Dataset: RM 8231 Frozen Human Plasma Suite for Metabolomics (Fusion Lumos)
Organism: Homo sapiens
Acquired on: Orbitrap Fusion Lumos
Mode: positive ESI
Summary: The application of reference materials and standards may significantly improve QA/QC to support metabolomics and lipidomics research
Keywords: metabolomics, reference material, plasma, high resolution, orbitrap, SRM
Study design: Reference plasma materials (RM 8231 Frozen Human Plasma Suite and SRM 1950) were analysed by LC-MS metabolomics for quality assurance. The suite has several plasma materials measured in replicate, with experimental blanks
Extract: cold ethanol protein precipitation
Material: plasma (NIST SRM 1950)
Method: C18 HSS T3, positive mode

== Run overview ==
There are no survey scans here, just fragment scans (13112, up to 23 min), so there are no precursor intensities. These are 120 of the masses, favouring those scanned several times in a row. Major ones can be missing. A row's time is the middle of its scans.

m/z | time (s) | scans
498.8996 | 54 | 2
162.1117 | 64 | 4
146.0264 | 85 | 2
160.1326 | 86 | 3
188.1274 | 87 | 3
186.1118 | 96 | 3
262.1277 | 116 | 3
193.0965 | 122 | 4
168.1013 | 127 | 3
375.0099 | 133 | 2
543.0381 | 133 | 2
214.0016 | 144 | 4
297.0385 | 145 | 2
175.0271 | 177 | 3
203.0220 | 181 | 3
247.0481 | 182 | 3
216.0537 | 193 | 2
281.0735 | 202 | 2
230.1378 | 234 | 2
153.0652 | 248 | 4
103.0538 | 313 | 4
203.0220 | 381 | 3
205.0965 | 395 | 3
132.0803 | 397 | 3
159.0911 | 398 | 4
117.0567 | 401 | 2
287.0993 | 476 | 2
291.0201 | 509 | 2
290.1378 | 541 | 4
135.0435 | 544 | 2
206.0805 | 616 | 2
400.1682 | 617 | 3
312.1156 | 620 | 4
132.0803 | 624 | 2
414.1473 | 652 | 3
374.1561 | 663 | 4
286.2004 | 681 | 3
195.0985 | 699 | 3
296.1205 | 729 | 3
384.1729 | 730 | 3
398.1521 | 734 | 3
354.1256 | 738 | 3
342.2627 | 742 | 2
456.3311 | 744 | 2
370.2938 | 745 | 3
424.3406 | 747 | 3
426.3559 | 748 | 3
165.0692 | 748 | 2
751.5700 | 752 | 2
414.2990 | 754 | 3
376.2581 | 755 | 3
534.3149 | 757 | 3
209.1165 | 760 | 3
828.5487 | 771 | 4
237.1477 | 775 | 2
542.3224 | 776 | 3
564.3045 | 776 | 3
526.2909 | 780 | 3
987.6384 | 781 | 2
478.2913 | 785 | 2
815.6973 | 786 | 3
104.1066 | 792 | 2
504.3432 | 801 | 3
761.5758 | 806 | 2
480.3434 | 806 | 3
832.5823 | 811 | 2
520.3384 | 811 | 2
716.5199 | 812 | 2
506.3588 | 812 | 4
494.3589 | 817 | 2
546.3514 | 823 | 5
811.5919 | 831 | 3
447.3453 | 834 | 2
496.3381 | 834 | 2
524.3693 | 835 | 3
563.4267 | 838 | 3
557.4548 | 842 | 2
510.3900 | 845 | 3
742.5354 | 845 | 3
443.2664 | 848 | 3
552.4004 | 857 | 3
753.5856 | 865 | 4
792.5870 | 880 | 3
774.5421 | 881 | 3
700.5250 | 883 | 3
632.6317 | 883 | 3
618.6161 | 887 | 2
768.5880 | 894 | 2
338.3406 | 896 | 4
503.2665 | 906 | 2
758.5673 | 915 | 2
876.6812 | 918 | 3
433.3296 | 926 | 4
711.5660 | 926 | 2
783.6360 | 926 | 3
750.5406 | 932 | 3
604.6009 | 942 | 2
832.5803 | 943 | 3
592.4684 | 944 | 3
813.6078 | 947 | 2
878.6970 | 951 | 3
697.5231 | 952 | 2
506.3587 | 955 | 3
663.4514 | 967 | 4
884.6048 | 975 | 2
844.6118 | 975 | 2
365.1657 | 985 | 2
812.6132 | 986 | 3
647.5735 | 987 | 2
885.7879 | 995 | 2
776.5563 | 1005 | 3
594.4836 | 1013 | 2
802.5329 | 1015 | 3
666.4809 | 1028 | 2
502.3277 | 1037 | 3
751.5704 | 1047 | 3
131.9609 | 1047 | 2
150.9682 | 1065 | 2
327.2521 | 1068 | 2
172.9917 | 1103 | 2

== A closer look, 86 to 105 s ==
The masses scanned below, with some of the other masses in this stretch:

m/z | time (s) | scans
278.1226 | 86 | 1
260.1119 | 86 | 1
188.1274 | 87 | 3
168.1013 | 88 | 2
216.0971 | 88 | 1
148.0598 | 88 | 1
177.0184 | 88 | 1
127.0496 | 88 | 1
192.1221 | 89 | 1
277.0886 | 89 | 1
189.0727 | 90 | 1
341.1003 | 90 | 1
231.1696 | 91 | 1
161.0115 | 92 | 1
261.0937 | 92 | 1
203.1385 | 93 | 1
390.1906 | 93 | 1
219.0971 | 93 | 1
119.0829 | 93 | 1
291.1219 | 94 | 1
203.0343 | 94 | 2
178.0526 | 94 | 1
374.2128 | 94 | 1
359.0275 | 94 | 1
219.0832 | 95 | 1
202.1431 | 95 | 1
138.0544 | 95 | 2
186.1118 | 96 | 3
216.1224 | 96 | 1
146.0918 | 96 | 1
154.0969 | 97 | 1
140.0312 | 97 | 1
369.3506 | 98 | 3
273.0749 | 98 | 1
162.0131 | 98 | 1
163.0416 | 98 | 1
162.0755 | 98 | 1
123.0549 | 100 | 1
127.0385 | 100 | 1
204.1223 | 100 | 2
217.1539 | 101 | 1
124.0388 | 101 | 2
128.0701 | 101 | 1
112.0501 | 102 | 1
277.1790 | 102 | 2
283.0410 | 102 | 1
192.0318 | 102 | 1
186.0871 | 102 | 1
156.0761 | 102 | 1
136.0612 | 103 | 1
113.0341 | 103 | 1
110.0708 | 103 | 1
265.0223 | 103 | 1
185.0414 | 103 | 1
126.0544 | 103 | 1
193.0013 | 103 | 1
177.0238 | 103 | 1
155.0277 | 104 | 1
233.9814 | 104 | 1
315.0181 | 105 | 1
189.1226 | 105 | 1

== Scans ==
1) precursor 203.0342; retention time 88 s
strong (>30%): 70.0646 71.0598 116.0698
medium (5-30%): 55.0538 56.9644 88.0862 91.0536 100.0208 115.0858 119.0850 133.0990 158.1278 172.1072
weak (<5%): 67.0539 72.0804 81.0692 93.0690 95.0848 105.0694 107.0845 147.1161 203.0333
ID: Fragments with one fitting formula: 71.0598 C3H7N2+, 70.0646 C4H8N+. Commonly read as 70.0646 (proline immonium), though other structures fit. Formula: undetermined. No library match.

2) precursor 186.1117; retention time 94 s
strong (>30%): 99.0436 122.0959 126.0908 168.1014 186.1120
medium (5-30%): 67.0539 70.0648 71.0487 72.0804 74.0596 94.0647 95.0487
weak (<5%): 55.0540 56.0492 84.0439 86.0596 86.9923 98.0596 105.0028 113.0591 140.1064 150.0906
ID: Ion C9H16NO3+, likely [M+H]+ of C9H15NO3; structure open.
Annotated peaks:
186.1120 C9H16NO3+ (precursor)
168.1014 C9H14NO2+ (loss of H2O)
150.0906 C9H12NO+ (loss of 2 H2O)
126.0908 C7H12NO+ (loss of C2H4O2)
122.0959 C8H12N+ (loss of CH2O2 + H2O)
99.0436 C5H7O2+ (loss of C4H9NO)
95.0487 C6H7O+ (loss of C3H9NO2)
94.0647 C6H8N+ (loss of C3H8O3)
84.0439 C4H6NO+ (loss of C5H10O2)
74.0596 C3H8NO+ (loss of C6H8O2)
72.0804 C4H10N+ (loss of C5H6O3)
71.0487 C4H7O+ (loss of C5H9NO2)
70.0648 C4H8N+ (loss of C5H8O3)
67.0539 C5H7+ (loss of C4H9NO3)

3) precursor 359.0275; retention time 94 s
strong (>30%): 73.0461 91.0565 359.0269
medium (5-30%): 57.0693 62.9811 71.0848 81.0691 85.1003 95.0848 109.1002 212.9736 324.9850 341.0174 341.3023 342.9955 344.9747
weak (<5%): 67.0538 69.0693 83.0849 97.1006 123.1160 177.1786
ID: Fragments with one fitting formula: 109.1002 C8H13+, 95.0848 C7H11+, 85.1003 C6H13+, 81.0691 C6H9+, 71.0848 C5H11+, 57.0693 C4H9+. Formula: undetermined. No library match.

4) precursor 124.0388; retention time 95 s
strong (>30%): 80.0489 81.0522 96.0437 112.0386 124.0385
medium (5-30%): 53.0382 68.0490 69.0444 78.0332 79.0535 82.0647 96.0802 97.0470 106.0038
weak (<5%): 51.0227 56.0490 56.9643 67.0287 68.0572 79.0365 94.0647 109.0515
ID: Ion C6H6NO2+, likely [M+H]+ of C6H5NO2; structure open.
Annotated peaks:
124.0385 C6H6NO2+ (precursor)
96.0437 C5H6NO+ (loss of CO)
80.0489 C5H6N+ (loss of CO2)
78.0332 C5H4N+ (loss of CH2O2)
68.0490 C4H6N+ (loss of C2O2)
53.0382 C4H5+ (loss of C2HNO2)
51.0227 C4H3+ (loss of C2H3NO2)

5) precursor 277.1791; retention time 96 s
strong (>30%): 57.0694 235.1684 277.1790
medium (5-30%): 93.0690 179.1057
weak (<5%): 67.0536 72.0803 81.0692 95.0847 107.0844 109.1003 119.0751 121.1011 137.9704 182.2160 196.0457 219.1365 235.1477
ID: [M+H]+ of C17H24O3; a weak lead is (2,6-ditert-butyl-4-formylphenyl) acetate, CC(=O)Oc1c(C(C)(C)C)cc(C=O)cc1C(C)(C)C or something close to it.
Structure candidates for C17H24O3 [M+H]+, most likely first:
(2,6-ditert-butyl-4-formylphenyl) acetate, CC(=O)Oc1c(C(C)(C)C)cc(C=O)cc1C(C)(C)C, p=29%
(2,4-ditert-butyl-6-formylphenyl) acetate, CC(=O)Oc1c(C=O)cc(C(C)(C)C)cc1C(C)(C)C, p=5%
(3,6-ditert-butyl-2-formylphenyl) acetate, CC(=O)Oc1c(C(C)(C)C)ccc(C(C)(C)C)c1C=O, p=3%
CC(=O)OC=C1C=C(C(C)(C)C)C(=O)C(C(C)(C)C)=C1, p=3%
none of these, p=60%
Annotated peaks:
277.1790 C17H25O3+ (precursor)
235.1684 C15H23O2+ (loss of C2H2O)
219.1365 C14H19O2+ (loss of C3H6O)
179.1057 C11H15O2+ (loss of C6H10O)
95.0847 C7H11+ (loss of C10H14O3)
93.0690 C7H9+ (loss of C10H16O3)
81.0692 C6H9+ (loss of C11H16O3)
57.0694 C4H9+

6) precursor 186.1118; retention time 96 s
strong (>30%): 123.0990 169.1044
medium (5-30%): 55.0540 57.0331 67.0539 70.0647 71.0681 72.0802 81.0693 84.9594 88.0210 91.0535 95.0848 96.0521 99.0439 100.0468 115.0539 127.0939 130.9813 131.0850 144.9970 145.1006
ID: Ion formula C9H16NO3+; adduct and structure open. A better scan would help confirm this. Some main peaks are unassigned, so the spectrum may be mixed.

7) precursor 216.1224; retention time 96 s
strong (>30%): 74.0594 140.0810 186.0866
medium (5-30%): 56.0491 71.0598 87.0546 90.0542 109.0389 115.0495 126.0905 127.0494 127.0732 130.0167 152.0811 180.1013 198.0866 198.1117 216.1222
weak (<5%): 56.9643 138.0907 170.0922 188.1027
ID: Ion formula C10H18NO4+; adduct and structure open.
Annotated peaks:
216.1222 C10H18NO4+ (precursor)
198.1117 C10H16NO3+ (loss of H2O)
198.0866 C10H14O4+•
180.1013 C10H14NO2+ (loss of 2 H2O)
138.0907 C8H12NO+ (loss of C2H6O3)
126.0905 C7H12NO+ (loss of C3H6O3)
90.0542 C3H8NO2+ (loss of C7H10O2)
74.0594 C3H8NO+ (loss of C7H10O3)
56.0491 C3H6N+ (loss of C7H12O4)

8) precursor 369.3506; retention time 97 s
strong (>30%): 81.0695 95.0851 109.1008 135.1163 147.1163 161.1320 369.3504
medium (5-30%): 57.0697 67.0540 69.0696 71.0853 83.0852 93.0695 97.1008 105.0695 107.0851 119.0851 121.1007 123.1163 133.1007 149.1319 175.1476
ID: Ion formula C27H45+; adduct and structure open.
Structure candidates, most likely first:
Cholestan-3-One, CC(C)CCCC(C)C1CCC2C3CCC4CC(=O)CCC4(C)C3CCC12C as [M+H-H2O]+, p=18%
5-beta-cholestan-3-beta,6-beta-diol, CC(C)CCCC(C)C1CCC2C3CC(O)C4CC(O)CCC4(C)C3CCC12C as [M+H-2H2O]+, p=7%
5beta-cholestane-3alpha,7alpha-diol, CC(C)CCCC(C)C1CCC2C3C(O)CC4CC(O)CCC4(C)C3CCC12C as [M+H-2H2O]+, p=6%
5alpha-Hydroxycholesterol, CC(C)CCCC(C)C1CCC2C3CCC4(O)CC(O)CCC4(C)C3CCC12C as [M+H-2H2O]+, p=6%
CC(C)CCCC(C)C1CCC2C3CCC4CC(O)CC(O)C4(C)C3CCC12C as [M+H-2H2O]+, p=5%
none of these, p=58%
Annotated peaks:
369.3504 C27H45+ (precursor)
175.1476 C13H19+ (loss of C14H26)
161.1320 C12H17+
149.1319 C11H17+
147.1163 C11H15+
135.1163 C10H15+
133.1007 C10H13+
123.1163 C9H15+
121.1007 C9H13+
119.0851 C9H11+
109.1008 C8H13+
107.0851 C8H11+
105.0695 C8H9+
97.1008 C7H13+
95.0851 C7H11+
93.0695 C7H9+
83.0852 C6H11+
81.0695 C6H9+
71.0853 C5H11+
69.0696 C5H9+
67.0540 C5H7+
57.0697 C4H9+

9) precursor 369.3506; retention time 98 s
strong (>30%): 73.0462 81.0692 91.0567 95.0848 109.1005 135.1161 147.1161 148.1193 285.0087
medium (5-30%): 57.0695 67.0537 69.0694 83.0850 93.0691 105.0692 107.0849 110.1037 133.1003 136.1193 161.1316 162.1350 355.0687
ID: Ion formula C27H45+; adduct and structure open. A better scan would help confirm this.
Structure candidates, most likely first:
Cholestan-3-One, CC(C)CCCC(C)C1CCC2C3CCC4CC(=O)CCC4(C)C3CCC12C as [M+H-H2O]+, p=16%
5-beta-cholestan-3-beta,6-beta-diol, CC(C)CCCC(C)C1CCC2C3CC(O)C4CC(O)CCC4(C)C3CCC12C as [M+H-2H2O]+, p=6%
5beta-cholestane-3alpha,7alpha-diol, CC(C)CCCC(C)C1CCC2C3C(O)CC4CC(O)CCC4(C)C3CCC12C as [M+H-2H2O]+, p=6%
5alpha-Hydroxycholesterol, CC(C)CCCC(C)C1CCC2C3CCC4(O)CC(O)CCC4(C)C3CCC12C as [M+H-2H2O]+, p=5%
CC(C)CCCC(C)C1CCC2C3CCC4CC(O)CC(O)C4(C)C3CCC12C as [M+H-2H2O]+, p=5%
none of these, p=62%
Annotated peaks:
161.1316 C12H17+
147.1161 C11H15+
135.1161 C10H15+
133.1003 C10H13+
109.1005 C8H13+
107.0849 C8H11+
105.0692 C8H9+
95.0848 C7H11+
93.0691 C7H9+
83.0850 C6H11+
81.0692 C6H9+
69.0694 C5H9+
67.0537 C5H7+
57.0695 C4H9+

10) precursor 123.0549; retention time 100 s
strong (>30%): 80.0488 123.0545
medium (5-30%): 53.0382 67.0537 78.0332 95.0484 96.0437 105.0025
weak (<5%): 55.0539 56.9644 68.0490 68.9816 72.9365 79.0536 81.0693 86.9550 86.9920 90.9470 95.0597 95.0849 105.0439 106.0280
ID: Level 3: C6H6N2O | [M+H]+ | Nicotinamide or isomer | c1(C(N)=O)cccnc1.
Annotated peaks:
123.0545 C6H7N2O+ (precursor)
106.0280 C6H4NO+ (loss of NH3)
105.0439 C6H5N2+ (loss of H2O)
96.0437 C5H6NO+ (loss of HCN)
80.0488 C5H6N+ (loss of HNCO)
78.0332 C5H4N+ (loss of CH3NO)
68.0490 C4H6N+ (loss of C2HNO)
53.0382 C4H5+ (loss of C2H2N2O)

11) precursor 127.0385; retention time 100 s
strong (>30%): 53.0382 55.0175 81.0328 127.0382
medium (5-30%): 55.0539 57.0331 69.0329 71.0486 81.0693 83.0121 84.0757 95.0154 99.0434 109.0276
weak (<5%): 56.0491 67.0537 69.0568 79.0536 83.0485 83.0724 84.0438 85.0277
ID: Ion formula C6H7O3+; adduct and structure open.
Annotated peaks:
127.0382 C6H7O3+ (precursor)
109.0276 C6H5O2+ (loss of H2O)
99.0434 C5H7O2+ (loss of CO)
85.0277 C4H5O2+ (loss of C2H2O)
83.0485 C5H7O+ (loss of CO2)
83.0121 C4H3O2+ (loss of C2H4O)
81.0328 C5H5O+ (loss of CH2O2)
71.0486 C4H7O+ (loss of C2O2)
69.0329 C4H5O+ (loss of C2H2O2)
57.0331 C3H5O+ (loss of C3H2O2)
55.0539 C4H7+ (loss of C2O3)
55.0175 C3H3O+ (loss of C3H4O2)
53.0382 C4H5+ (loss of C2H2O3)

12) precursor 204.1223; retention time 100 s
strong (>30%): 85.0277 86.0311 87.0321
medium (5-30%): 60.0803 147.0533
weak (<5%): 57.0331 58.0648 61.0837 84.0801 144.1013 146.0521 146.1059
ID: Ion formula C9H18NO4+; adduct and structure open.
Annotated peaks:
85.0277 C4H5O2+ (loss of C5H13NO2)
60.0803 C3H10N+ (loss of C6H8O4)

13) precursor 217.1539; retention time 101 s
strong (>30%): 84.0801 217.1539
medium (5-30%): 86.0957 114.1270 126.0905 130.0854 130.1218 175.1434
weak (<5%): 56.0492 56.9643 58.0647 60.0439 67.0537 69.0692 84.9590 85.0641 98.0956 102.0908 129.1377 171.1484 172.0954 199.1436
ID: Likely N2-acetyl,N6,N6-dimethyllysine, CC(=O)NC(CCCCN(C)C)C(=O)O (C10H20N2O3, [M+H]+). Class: Carboxylic acids and derivatives.
Structure candidates for C10H20N2O3 [M+H]+, most likely first:
N2-acetyl,N6,N6-dimethyllysine, CC(=O)NC(CCCCN(C)C)C(=O)O, p=70%
none of these, p=30%
Annotated peaks:
217.1539 C10H21N2O3+ (precursor)
175.1434 C8H19N2O2+ (loss of C2H2O)
130.1218 C7H16NO+ (loss of C3H5NO2)
130.0854 C6H12NO2+ (loss of C4H9NO)
126.0905 C7H12NO+ (loss of C3H9NO2)
114.1270 C7H16N+ (loss of C3H5NO3)
86.0957 C5H12N+ from *CCCN(C)C
85.0641 C5H9O+ (loss of C5H12N2O2)
84.0801 C5H10N+ (loss of C5H11NO3)

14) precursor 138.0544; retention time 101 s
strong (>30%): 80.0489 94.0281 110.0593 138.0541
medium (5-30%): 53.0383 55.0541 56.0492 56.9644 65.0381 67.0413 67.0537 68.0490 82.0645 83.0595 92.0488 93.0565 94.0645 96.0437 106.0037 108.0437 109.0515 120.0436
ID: Ion formula C7H8NO2+; adduct and structure open.
Annotated peaks:
138.0541 C7H8NO2+ (precursor)
120.0436 C7H6NO+ (loss of H2O)
110.0593 C6H8NO+ (loss of CO)
109.0515 C6H7NO+•
108.0437 C6H6NO+ (loss of CH2O)
96.0437 C5H6NO+ (loss of C2H2O)
94.0645 C6H8N+ (loss of CO2)
94.0281 C5H4NO+ (loss of C2H4O)
93.0565 C6H7N+•
92.0488 C6H6N+ (loss of CH2O2)
82.0645 C5H8N+ (loss of C2O2)
80.0489 C5H6N+ (loss of C2H2O2)
68.0490 C4H6N+ (loss of C3H2O2)
67.0537 C5H7+ (loss of C2HNO2)
65.0381 C5H5+ (loss of C2H3NO2)
56.0492 C3H6N+ (loss of C4H2O2)
55.0541 C4H7+ (loss of C3HNO2)
53.0383 C4H5+ (loss of C3H3NO2)

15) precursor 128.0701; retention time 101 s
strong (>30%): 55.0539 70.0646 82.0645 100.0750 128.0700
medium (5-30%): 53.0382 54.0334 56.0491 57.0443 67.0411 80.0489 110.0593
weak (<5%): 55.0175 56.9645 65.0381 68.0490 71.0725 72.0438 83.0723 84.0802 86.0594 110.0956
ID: Ion formula C6H10NO2+; adduct and structure open.
Annotated peaks:
128.0700 C6H10NO2+ (precursor)
110.0593 C6H8NO+ (loss of H2O)
100.0750 C5H10NO+ (loss of CO)
82.0645 C5H8N+ (loss of CH2O2)
80.0489 C5H6N+ (loss of CH4O2)
70.0646 C4H8N+ (loss of C2H2O2)
68.0490 C4H6N+ (loss of C2H4O2)
56.0491 C3H6N+ (loss of C3H4O2)
55.0539 C4H7+ (loss of C2H3NO2)
54.0334 C3H4N+ (loss of C3H6O2)
53.0382 C4H5+ (loss of C2H5NO2)

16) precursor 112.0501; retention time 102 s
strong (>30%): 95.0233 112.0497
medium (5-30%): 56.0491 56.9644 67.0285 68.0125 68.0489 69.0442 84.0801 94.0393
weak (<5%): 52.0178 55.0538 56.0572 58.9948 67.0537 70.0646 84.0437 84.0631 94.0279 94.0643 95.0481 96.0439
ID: [M+H]+ of C4H5N3O; a weak lead is Cytosine, N=c1ccnc(O)[nH]1 or something close to it.
Structure candidates for C4H5N3O [M+H]+, most likely first:
Cytosine, N=c1ccnc(O)[nH]1, p=43%
1-hydroxypyrimidin-4-imine, N=c1ccn(O)cn1, p=5%
none of these, p=52%
Annotated peaks:
112.0497 C4H6N3O+ (precursor)
95.0233 C4H3N2O+ (loss of NH3)
94.0393 C4H4N3+ (loss of H2O)
69.0442 C3H5N2+ (loss of HNCO)
68.0125 C3H2NO+ (loss of CH4N2)
67.0285 C3H3N2+ (loss of CH3NO)
56.0491 C3H6N+ (loss of CN2O)
52.0178 C3H2N+ (loss of CH4N2O)

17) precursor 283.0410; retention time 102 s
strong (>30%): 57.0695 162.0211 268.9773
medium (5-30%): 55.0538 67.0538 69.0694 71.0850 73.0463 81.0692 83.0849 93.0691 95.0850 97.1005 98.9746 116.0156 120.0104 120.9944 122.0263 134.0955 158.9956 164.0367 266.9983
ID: Ion formula C8H15N2O5S2+; adduct and structure open.
Annotated peaks:
164.0367 C5H10NO3S+ (loss of C3H5NO2S)
162.0211 C5H8NO3S+ (loss of C3H7NO2S)
122.0263 C3H8NO2S+ (loss of C5H7NO3S)
120.9944 C3H5O3S+ (loss of C5H10N2O2S)
120.0104 C3H6NO2S+ (loss of C5H9NO3S)
116.0156 C4H6NOS+ (loss of C4H9NO4S)
98.9746 H3O4S+ (loss of C8H12N2OS)
97.1005 C7H13+ (loss of CH2N2O5S2)
95.0850 C7H11+ (loss of CH4N2O5S2)
93.0691 C7H9+ (loss of CH6N2O5S2)
83.0849 C6H11+ (loss of C2H4N2O5S2)
81.0692 C6H9+
71.0850 C5H11+
69.0694 C5H9+
67.0538 C5H7+
57.0695 C4H9+
55.0538 C4H7+

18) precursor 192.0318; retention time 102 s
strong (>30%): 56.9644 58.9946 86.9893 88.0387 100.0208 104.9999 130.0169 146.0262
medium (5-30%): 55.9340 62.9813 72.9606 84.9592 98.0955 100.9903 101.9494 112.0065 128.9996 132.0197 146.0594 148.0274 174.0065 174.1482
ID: Ion C6H10NO4S+, likely [M+H]+ of C6H9NO4S; structure open.
Structure candidates for C6H9NO4S [M+H]+, most likely first:
2-methyl-1,3-thiazolidine-2,4-dicarboxylic acid, CC1(C(=O)O)NC(C(=O)O)CS1, p=36%
2-(carboxymethyl)-1,3-thiazolidine-4-carboxylic acid, O=C(O)CC1NC(C(=O)O)CS1, p=10%
2-methyl-1,3-thiazolidine-2,5-dicarboxylic acid, CC1(C(=O)O)NCC(C(=O)O)S1, p=3%
none of these, p=51%
Annotated peaks:
146.0262 C5H8NO2S+ (loss of CH2O2)
128.9996 C5H5O2S+ (loss of CH5NO2)
112.0065 CH6NO3S+ (loss of C5H4O)
104.9999 C3H5O2S+ (loss of C3H5NO2)
100.0208 C4H6NS+ (loss of C2H4O4)
88.0387 C3H6NO2+ (loss of C3H4O2S)
86.9893 C3H3OS+ (loss of C3H7NO3)
58.9946 C2H3S+ (loss of C4H7NO4)

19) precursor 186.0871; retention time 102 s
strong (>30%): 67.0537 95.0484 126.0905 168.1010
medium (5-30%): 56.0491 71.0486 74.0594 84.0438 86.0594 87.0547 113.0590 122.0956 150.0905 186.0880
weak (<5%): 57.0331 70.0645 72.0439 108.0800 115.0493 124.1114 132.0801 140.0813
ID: Ion formula C7H12N3O3+; adduct and structure open. Possibly formed in the source.

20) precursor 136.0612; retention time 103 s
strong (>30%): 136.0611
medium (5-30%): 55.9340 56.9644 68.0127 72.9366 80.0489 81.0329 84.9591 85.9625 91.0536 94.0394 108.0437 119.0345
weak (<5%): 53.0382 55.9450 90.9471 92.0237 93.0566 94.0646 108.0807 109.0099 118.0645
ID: Ion formula C5H6N5+; adduct and structure open.

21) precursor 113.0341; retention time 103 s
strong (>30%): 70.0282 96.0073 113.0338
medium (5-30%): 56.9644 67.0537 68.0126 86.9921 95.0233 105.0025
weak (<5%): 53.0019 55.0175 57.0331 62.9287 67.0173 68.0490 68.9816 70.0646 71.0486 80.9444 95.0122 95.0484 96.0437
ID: Tentatively Uracil, O=c1cc[nH]c(=O)[nH]1 (C4H4N2O2, [M+H]+). Class: Diazines.
Structure candidates for C4H4N2O2 [M+H]+, most likely first:
Uracil, O=c1cc[nH]c(=O)[nH]1, p=61%
none of these, p=39%
Annotated peaks:
113.0338 C4H5N2O2+ (precursor)
96.0073 C4H2NO2+ (loss of NH3)
95.0233 C4H3N2O+ (loss of H2O)
70.0282 C3H4NO+ (loss of HNCO)
68.0126 C3H2NO+ (loss of CH3NO)

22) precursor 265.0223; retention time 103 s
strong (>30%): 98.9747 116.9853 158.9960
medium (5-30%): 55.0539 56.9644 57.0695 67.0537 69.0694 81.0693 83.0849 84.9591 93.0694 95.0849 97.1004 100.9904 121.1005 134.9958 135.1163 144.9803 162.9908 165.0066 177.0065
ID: Reads as calcium adduct ion (CaC7H13O8+). A better scan would help confirm this.

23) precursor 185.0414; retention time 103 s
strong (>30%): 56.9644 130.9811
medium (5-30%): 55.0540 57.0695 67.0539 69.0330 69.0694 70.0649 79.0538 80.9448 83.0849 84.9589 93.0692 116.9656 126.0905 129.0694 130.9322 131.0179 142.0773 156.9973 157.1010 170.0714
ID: Tentative composition C6H10NaO5+. A better scan would help confirm this. Some main peaks are unassigned, so the spectrum may be mixed.

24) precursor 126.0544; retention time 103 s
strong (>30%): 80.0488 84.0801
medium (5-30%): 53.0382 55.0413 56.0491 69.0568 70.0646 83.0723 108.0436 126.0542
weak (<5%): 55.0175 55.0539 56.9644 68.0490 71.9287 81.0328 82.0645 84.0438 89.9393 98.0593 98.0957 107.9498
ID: Ion C6H8NO2+, likely [M+H]+ of C6H7NO2; structure open. Some main peaks are unassigned, so the spectrum may be mixed.

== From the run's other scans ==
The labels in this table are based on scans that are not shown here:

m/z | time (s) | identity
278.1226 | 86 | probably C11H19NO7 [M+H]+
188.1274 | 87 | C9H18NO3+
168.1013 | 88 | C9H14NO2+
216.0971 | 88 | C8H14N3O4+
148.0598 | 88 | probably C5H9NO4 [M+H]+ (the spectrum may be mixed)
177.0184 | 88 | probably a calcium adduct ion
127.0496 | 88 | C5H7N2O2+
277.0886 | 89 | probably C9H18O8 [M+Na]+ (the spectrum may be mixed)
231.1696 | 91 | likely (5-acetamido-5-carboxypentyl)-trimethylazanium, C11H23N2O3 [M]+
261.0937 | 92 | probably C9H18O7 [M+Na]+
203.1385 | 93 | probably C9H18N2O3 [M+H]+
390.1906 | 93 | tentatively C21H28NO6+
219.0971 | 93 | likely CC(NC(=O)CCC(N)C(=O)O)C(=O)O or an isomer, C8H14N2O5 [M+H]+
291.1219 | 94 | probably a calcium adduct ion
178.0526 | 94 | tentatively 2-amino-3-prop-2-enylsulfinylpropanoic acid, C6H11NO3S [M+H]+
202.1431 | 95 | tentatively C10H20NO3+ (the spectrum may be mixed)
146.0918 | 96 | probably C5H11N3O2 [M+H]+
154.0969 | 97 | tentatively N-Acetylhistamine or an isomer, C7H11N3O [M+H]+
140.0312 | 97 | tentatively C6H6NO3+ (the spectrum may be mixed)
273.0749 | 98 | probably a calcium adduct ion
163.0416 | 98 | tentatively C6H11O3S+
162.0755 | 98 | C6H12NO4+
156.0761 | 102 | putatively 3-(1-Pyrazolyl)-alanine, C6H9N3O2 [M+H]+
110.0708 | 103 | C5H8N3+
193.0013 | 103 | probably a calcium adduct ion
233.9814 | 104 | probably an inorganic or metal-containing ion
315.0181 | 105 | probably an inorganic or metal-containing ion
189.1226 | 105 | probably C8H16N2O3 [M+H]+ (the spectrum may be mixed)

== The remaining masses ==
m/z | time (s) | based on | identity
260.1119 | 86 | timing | probably [M+H-H2O]+ of the molecule that gives 278.1226 (C11H19NO7)
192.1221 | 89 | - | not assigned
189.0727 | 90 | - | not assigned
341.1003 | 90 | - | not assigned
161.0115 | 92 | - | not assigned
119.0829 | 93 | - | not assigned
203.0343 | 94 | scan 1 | not assigned
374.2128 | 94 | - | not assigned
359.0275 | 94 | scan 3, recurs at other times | not assigned (perhaps background, or a peak's tail)
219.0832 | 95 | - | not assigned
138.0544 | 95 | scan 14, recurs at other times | C7H8NO2+ (perhaps background, or a peak's tail)
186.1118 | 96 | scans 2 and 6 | probably C9H15NO3 [M+H]+
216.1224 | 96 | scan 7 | C10H18NO4+
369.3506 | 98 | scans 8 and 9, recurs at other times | C27H45+ (perhaps background, or a peak's tail)
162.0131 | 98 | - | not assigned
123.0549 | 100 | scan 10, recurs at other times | tentatively Nicotinamide or an isomer, C6H6N2O [M+H]+ (perhaps background, or a peak's tail)
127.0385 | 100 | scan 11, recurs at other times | C6H7O3+ (perhaps background, or a peak's tail)
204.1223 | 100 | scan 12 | C9H18NO4+
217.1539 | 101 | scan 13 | likely N2-acetyl,N6,N6-dimethyllysine, C10H20N2O3 [M+H]+
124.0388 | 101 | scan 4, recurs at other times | probably C6H5NO2 [M+H]+ (perhaps background, or a peak's tail)
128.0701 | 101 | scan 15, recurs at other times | C6H10NO2+ (perhaps background, or a peak's tail)
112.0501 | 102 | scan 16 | tentatively Cytosine or an isomer, C4H5N3O [M+H]+
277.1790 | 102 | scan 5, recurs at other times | tentatively (2,6-ditert-butyl-4-formylphenyl) acetate or an isomer, C17H24O3 [M+H]+, usually a lab contaminant (perhaps background, or a peak's tail)
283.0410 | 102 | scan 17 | C8H15N2O5S2+
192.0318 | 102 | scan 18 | probably C6H9NO4S [M+H]+
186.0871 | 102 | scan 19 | probably C7H12N3O3+
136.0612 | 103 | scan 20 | probably C5H6N5+
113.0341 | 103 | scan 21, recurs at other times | tentatively Uracil, C4H4N2O2 [M+H]+ (perhaps background, or a peak's tail)
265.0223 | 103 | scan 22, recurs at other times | probably a calcium adduct ion (perhaps background, or a peak's tail)
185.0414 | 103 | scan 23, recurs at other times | tentatively C6H10NaO5+ (the spectrum may be mixed) (perhaps background, or a peak's tail)
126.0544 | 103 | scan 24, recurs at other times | probably C6H7NO2 [M+H]+ (the spectrum may be mixed) (perhaps background, or a peak's tail)
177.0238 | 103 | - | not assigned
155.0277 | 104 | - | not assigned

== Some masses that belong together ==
- At 86 s, 2 masses probably come from one molecule, C11H19NO7: 278.1226 [M+H]+ and 260.1119 [M+H-H2O]+.